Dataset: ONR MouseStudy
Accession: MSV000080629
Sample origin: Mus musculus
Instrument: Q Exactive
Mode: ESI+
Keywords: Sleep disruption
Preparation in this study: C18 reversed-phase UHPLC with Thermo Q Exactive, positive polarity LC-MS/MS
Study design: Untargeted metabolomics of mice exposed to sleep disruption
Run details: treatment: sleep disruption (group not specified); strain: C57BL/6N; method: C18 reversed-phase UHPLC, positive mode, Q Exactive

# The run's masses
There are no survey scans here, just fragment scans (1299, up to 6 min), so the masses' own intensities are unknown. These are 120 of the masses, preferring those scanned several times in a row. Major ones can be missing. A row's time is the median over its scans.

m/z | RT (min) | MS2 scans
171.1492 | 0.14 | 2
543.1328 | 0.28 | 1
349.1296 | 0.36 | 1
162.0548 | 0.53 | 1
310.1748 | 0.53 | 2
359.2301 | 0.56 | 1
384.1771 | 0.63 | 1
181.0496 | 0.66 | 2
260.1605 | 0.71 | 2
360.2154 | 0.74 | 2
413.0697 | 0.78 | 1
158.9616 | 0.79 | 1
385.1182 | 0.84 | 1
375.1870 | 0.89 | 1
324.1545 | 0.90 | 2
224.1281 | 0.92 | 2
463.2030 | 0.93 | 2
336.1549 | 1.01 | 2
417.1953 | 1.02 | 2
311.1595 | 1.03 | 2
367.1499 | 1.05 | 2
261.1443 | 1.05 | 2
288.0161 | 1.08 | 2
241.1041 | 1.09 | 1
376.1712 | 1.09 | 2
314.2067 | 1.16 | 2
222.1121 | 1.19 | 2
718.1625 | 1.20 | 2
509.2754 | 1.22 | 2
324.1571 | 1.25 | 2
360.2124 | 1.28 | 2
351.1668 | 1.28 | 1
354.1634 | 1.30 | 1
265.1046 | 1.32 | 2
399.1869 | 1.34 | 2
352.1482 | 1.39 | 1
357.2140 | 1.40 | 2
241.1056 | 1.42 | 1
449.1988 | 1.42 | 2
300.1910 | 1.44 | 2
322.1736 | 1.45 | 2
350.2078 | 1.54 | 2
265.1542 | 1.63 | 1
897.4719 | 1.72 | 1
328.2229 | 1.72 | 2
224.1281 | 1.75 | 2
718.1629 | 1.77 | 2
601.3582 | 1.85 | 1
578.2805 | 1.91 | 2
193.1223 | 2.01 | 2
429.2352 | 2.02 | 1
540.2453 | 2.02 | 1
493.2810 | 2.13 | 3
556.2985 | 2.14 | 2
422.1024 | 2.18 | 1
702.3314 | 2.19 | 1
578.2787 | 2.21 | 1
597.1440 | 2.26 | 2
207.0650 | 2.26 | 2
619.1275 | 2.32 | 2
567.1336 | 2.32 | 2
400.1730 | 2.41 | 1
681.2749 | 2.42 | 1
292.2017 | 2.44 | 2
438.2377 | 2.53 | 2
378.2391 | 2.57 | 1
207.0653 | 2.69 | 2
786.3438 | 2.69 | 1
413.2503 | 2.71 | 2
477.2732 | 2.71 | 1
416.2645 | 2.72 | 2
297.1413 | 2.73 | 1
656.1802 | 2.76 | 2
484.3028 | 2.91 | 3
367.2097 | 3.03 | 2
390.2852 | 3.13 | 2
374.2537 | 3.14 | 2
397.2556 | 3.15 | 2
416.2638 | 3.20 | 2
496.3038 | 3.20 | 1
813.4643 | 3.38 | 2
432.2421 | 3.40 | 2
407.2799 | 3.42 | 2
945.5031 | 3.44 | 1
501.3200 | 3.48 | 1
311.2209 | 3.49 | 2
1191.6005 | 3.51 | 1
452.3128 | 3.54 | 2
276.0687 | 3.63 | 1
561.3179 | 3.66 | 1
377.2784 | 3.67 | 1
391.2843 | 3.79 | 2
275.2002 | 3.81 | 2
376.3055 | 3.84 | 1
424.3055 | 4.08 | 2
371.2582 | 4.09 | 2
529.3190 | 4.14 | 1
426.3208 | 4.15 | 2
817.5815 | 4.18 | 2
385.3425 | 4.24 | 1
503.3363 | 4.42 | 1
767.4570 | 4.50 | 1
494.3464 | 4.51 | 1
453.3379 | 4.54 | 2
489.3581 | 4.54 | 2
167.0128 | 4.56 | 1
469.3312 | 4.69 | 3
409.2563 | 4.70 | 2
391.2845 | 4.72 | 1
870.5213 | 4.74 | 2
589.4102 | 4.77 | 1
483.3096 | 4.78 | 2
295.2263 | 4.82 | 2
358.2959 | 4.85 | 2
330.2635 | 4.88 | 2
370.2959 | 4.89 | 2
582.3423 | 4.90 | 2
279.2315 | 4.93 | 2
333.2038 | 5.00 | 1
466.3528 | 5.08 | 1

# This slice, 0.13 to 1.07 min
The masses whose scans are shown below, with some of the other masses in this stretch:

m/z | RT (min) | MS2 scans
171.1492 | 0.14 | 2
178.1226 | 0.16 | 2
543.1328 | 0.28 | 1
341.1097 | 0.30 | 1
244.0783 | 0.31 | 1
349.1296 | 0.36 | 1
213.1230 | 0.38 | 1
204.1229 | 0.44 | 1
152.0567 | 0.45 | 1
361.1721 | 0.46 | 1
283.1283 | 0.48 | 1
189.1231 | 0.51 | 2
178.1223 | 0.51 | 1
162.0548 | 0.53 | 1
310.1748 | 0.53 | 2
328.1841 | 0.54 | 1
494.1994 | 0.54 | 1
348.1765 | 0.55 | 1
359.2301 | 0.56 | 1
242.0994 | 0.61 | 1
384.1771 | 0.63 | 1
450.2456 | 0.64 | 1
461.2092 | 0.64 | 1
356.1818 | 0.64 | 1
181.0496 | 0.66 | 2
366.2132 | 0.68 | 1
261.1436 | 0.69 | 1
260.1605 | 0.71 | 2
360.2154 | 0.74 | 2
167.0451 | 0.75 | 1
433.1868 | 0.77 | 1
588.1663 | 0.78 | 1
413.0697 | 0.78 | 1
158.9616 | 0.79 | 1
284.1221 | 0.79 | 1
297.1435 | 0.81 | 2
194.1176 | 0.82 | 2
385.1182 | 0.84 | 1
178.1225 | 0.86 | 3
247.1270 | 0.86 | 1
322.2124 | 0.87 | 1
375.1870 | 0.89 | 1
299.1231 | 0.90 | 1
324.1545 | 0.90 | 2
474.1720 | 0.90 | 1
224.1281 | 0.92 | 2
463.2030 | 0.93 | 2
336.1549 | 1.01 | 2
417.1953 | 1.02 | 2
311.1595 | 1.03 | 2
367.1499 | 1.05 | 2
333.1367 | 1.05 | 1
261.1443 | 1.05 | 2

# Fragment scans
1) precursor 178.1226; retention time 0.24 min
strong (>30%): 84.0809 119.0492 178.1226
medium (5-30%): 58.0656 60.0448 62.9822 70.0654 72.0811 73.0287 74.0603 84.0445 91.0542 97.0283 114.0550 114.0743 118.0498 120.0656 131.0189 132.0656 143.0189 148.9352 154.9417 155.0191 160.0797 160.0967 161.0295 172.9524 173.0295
Composition C11H16NO+; not identified further.

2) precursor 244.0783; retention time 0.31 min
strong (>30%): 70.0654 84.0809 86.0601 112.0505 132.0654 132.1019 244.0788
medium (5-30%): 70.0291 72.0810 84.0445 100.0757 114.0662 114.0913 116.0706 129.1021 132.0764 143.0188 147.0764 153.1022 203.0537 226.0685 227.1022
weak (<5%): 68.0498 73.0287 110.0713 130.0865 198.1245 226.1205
Neutral losses: H2O to 226.0685. C8H15NNaO6+; most likely C8H15NO6 as [M+Na]+. No structure assigned. A better scan would help confirm this.
Possible structures for C8H15NO6 [M+Na]+ (probability):
N-acetylglucosamine, CC(=O)NC1C(O)OC(CO)C(O)C1O 0.39
N-Acetyl-D-Mannosamine, CC(=O)NC(C=O)C(O)C(O)C(O)CO 0.06
CN(C=O)C1C(O)OC(CO)C(O)C1O 0.06
not listed 0.49

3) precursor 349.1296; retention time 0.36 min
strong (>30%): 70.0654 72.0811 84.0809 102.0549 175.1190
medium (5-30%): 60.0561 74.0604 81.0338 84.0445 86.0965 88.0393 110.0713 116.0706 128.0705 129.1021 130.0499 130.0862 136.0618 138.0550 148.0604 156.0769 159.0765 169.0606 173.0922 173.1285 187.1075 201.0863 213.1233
Fragments with one fitting formula: 116.0706 C5H10NO2+, 102.0549 C4H8NO2+, 84.0809 C5H10N+, 72.0811 C4H10N+, 70.0654 C4H8N+. Tentative formulas, best first: C19H17N4O3+ 0.26. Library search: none.

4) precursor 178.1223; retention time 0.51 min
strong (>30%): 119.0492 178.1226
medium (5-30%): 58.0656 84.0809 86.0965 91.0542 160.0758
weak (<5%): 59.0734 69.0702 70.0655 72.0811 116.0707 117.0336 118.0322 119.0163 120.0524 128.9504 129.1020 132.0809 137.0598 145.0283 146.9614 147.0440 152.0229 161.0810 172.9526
Composition C11H16NO+; not identified further.
Possible structures for C11H16NO [M]+ (probability):
(2-formylphenyl)methyl-trimethylazanium, C[N+](C)(C)Cc1ccccc1C=O 0.38
(3-formylphenyl)methyl-trimethylazanium, C[N+](C)(C)Cc1cccc(C=O)c1 0.18
trimethyl(phenacyl)azanium, C[N+](C)(C)CC(=O)c1ccccc1 0.08
(4-formylphenyl)methyl-trimethylazanium, C[N+](C)(C)Cc1ccc(C=O)cc1 0.05
not listed 0.31

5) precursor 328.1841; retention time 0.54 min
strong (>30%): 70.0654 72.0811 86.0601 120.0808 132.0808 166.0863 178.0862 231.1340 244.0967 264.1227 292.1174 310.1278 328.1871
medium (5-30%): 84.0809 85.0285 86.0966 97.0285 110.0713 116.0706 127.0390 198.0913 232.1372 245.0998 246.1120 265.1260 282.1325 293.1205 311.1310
C15H26N3O5+; most likely C15H25N3O5 as [M+H]+. No structure assigned.
Possible structures for C15H25N3O5 [M+H]+ (probability):
CC(C)C(NC(=O)C1CC(O)CN1C(=O)C1CCCN1)C(=O)O (in silico) 0.15
not listed 0.85

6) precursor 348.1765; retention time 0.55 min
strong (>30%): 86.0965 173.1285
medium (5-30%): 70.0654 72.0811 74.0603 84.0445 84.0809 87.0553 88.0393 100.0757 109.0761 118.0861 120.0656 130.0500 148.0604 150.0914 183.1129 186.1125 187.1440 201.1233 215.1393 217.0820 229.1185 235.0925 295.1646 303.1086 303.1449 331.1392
C14H26N3O7+; most likely C14H25N3O7 as [M+H]+. No structure assigned. Class: Polypeptides.
Possible structures for C14H25N3O7 [M+H]+ (probability):
Leu-Ser-Glu, CC(C)CC(N)C(=O)NC(CO)C(=O)NC(CCC(=O)O)C(=O)O 0.14
not listed 0.86

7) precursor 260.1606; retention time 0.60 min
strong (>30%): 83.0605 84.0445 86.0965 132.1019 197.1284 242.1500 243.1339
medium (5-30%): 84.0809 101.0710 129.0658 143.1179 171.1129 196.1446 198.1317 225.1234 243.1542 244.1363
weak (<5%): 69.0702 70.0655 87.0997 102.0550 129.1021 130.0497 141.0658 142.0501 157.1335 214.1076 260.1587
C11H22N3O4+; most likely C11H21N3O4 as [M+H]+. No structure assigned. Class: Carboxylic acids and derivatives.
Possible structures for C11H21N3O4 [M+H]+ (probability):
Gln-Ile, CCC(C)C(NC(=O)C(N)CCC(N)=O)C(=O)O 0.10
Gln-Leu, CC(C)CC(NC(=O)C(N)CCC(N)=O)C(=O)O 0.06
not listed 0.84

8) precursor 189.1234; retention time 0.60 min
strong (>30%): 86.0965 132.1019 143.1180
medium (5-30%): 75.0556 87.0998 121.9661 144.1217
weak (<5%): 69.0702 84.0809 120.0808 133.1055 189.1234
C8H17N2O3+; most likely C8H16N2O3 as [M+H]+. No structure assigned.
Possible structures for C8H16N2O3 [M+H]+ (probability):
Gly-Ile, CCC(C)C(NC(=O)CN)C(=O)O 0.15
Gly-Leu, CC(C)CC(NC(=O)CN)C(=O)O 0.12
not listed 0.73

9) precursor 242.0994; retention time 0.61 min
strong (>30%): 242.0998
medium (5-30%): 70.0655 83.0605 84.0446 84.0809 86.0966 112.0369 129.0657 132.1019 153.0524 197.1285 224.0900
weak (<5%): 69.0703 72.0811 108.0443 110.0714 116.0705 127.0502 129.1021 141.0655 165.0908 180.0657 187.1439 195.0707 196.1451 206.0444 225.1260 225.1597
Neutral losses: H2O to 224.0900. Likely pantothenic acid, CC(C)(CO)C(O)C(=O)NCCC(=O)O (C9H17NO5, [M+Na]+).
Possible structures for C9H17NO5 [M+Na]+ (probability):
pantothenic acid, CC(C)(CO)C(O)C(=O)NCCC(=O)O 0.73
not listed 0.27

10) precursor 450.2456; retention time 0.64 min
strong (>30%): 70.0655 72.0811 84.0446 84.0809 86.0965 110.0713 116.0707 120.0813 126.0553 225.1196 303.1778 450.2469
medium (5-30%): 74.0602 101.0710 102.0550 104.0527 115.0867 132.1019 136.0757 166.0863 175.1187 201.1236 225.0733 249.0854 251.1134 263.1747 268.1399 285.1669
Fragments with one fitting formula: 86.0965 C5H12N+, 84.0809 C5H10N+, 84.0446 C4H6NO+, 72.0811 C4H10N+, 70.0655 C4H8N+. Formula: undetermined. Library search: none.

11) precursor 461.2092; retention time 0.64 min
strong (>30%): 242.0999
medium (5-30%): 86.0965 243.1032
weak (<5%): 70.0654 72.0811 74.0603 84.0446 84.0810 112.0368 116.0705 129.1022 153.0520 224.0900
Appears at about the same time as scan 9, and together they fit one molecule, C9H17NO5, as [M+Na]+ there and [2M+Na]+ here. So this ion is probably C18H34N2NaO10+.

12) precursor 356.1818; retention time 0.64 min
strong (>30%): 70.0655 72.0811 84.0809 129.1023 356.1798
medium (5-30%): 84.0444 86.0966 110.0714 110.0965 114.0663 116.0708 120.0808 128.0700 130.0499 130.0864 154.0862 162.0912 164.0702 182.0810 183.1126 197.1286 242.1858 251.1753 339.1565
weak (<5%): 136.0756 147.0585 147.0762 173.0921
Best ion formula, uncertain: C16H26N3O6+. Another ion of the same compound would help confirm this.

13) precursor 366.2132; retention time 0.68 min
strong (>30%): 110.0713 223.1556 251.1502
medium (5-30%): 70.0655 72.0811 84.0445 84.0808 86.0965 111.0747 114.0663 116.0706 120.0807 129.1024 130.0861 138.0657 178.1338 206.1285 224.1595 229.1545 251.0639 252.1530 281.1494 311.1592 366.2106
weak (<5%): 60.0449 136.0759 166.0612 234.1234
C17H28N5O4+; most likely C17H27N5O4 as [M+H]+. No structure assigned. Class: Carboxylic acids and derivatives.
Possible structures for C17H27N5O4 [M+H]+ (probability):
CC(C)CC(NC(=O)C(N)Cc1cnc[nH]1)C(=O)N1CCCC1C(=O)O 0.44
CCC(C)C(NC(=O)C(N)Cc1cnc[nH]1)C(=O)N1CCCC1C(=O)O 0.16
not listed 0.40

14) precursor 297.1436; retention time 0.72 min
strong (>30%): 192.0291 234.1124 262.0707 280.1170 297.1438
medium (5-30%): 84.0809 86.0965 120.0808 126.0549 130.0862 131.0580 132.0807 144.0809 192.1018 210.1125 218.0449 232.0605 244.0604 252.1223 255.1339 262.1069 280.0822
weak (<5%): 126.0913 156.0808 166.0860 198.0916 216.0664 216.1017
Best ion formula, uncertain: C14H21N2O5+.

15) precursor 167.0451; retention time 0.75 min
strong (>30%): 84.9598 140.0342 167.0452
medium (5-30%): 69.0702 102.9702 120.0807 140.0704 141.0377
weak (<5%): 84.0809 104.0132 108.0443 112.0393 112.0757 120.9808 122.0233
C7H7N2O3+; most likely C7H6N2O3 as [M+H]+. No structure assigned.

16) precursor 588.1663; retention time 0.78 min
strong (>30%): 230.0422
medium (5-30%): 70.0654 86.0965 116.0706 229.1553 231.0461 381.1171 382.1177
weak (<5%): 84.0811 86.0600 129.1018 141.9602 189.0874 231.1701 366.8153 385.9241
Fragments with one fitting formula: 116.0706 C5H10NO2+, 86.0965 C5H12N+, 70.0654 C4H8N+. Tentative formulas, best first: C23H30N3O15+ 0.12. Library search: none.

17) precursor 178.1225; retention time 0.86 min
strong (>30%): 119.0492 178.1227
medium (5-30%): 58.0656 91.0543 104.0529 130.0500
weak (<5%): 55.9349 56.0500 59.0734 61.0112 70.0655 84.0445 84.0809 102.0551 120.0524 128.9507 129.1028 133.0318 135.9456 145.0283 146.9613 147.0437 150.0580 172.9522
Composition C11H16NO+; not identified further.
Possible structures for C11H16NO [M]+ (probability):
(3-formylphenyl)methyl-trimethylazanium, C[N+](C)(C)Cc1cccc(C=O)c1 0.17
(2-formylphenyl)methyl-trimethylazanium, C[N+](C)(C)Cc1ccccc1C=O 0.17
trimethyl(phenacyl)azanium, C[N+](C)(C)CC(=O)c1ccccc1 0.16
(4-formylphenyl)methyl-trimethylazanium, C[N+](C)(C)Cc1ccc(C=O)cc1 0.04
not listed 0.46

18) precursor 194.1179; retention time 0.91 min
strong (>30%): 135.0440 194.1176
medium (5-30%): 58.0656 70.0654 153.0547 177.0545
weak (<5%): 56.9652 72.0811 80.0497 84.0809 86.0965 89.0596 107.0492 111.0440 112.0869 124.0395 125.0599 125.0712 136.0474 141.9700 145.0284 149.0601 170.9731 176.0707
Neutral losses: C3H9N to 135.0440. C11H16NO2+; most likely C11H15NO2 as [M+H]+. No structure assigned.

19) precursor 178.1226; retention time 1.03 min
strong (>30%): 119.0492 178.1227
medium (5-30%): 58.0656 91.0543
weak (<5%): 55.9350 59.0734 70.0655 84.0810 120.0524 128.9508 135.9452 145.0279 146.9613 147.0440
Composition C11H16NO+; not identified further.
Possible structures for C11H16NO [M]+ (probability):
(3-formylphenyl)methyl-trimethylazanium, C[N+](C)(C)Cc1cccc(C=O)c1 0.18
(2-formylphenyl)methyl-trimethylazanium, C[N+](C)(C)Cc1ccccc1C=O 0.18
trimethyl(phenacyl)azanium, C[N+](C)(C)CC(=O)c1ccccc1 0.16
(4-formylphenyl)methyl-trimethylazanium, C[N+](C)(C)Cc1ccc(C=O)cc1 0.04
not listed 0.44

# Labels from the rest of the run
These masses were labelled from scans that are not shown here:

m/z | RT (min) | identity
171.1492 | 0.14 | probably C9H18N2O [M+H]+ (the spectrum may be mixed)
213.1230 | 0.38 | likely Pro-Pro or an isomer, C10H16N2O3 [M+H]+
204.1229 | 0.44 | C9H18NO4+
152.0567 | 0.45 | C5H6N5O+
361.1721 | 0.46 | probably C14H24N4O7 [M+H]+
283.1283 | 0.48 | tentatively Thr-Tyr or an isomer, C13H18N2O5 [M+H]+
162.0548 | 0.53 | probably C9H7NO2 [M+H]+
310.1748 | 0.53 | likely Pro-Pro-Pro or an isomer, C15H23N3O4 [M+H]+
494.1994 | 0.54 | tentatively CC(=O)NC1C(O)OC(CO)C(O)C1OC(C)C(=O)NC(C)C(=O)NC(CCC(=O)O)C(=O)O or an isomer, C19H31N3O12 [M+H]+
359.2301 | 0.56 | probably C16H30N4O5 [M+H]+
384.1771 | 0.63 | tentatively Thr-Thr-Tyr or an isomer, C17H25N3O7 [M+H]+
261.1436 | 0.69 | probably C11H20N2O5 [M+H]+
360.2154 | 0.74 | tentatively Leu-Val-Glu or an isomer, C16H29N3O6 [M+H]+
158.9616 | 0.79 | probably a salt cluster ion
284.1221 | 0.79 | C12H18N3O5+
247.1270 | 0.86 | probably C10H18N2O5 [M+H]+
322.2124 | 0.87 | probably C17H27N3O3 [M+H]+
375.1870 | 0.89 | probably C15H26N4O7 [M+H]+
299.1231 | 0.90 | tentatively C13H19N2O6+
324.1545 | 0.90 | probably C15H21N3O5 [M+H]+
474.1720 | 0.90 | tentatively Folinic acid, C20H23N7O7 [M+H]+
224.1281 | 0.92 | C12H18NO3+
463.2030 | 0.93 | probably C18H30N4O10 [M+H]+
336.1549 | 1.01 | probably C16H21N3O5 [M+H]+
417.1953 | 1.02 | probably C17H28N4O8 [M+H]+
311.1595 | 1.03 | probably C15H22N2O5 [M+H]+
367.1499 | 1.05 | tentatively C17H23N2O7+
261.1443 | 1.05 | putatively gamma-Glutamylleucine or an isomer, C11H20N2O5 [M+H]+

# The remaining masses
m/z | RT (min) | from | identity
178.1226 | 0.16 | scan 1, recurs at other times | C11H16NO+ (perhaps background, or a peak's tail)
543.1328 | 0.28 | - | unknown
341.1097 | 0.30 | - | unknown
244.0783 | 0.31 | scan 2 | probably C8H15NO6 [M+Na]+
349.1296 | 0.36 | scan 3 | unknown
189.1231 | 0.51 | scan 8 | probably C8H16N2O3 [M+H]+
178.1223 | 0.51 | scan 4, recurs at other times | C11H16NO+ (perhaps background, or a peak's tail)
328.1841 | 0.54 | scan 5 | probably C15H25N3O5 [M+H]+
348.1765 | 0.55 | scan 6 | probably C14H25N3O7 [M+H]+
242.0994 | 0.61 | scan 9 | likely pantothenic acid, C9H17NO5 [M+Na]+
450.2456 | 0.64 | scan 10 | unknown
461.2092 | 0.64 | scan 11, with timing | probably [2M+Na]+ of the molecule that gives 242.0994 (likely pantothenic acid)
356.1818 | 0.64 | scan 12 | tentatively C16H26N3O6+
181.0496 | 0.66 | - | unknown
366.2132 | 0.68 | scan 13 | probably C17H27N5O4 [M+H]+
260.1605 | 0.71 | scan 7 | probably C11H21N3O4 [M+H]+
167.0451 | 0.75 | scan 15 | probably C7H6N2O3 [M+H]+
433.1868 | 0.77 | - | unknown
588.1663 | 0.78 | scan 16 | unknown
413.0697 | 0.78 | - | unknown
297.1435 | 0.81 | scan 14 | tentatively C14H21N2O5+
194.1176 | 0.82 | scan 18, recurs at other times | probably C11H15NO2 [M+H]+ (perhaps background, or a peak's tail)
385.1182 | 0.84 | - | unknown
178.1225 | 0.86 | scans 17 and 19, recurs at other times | C11H16NO+ (perhaps background, or a peak's tail)
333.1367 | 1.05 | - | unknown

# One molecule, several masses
- At 0.61 min, 2 masses probably come from one molecule, likely pantothenic acid (C9H17NO5): 242.0994 [M+Na]+ and 461.2092 [2M+Na]+.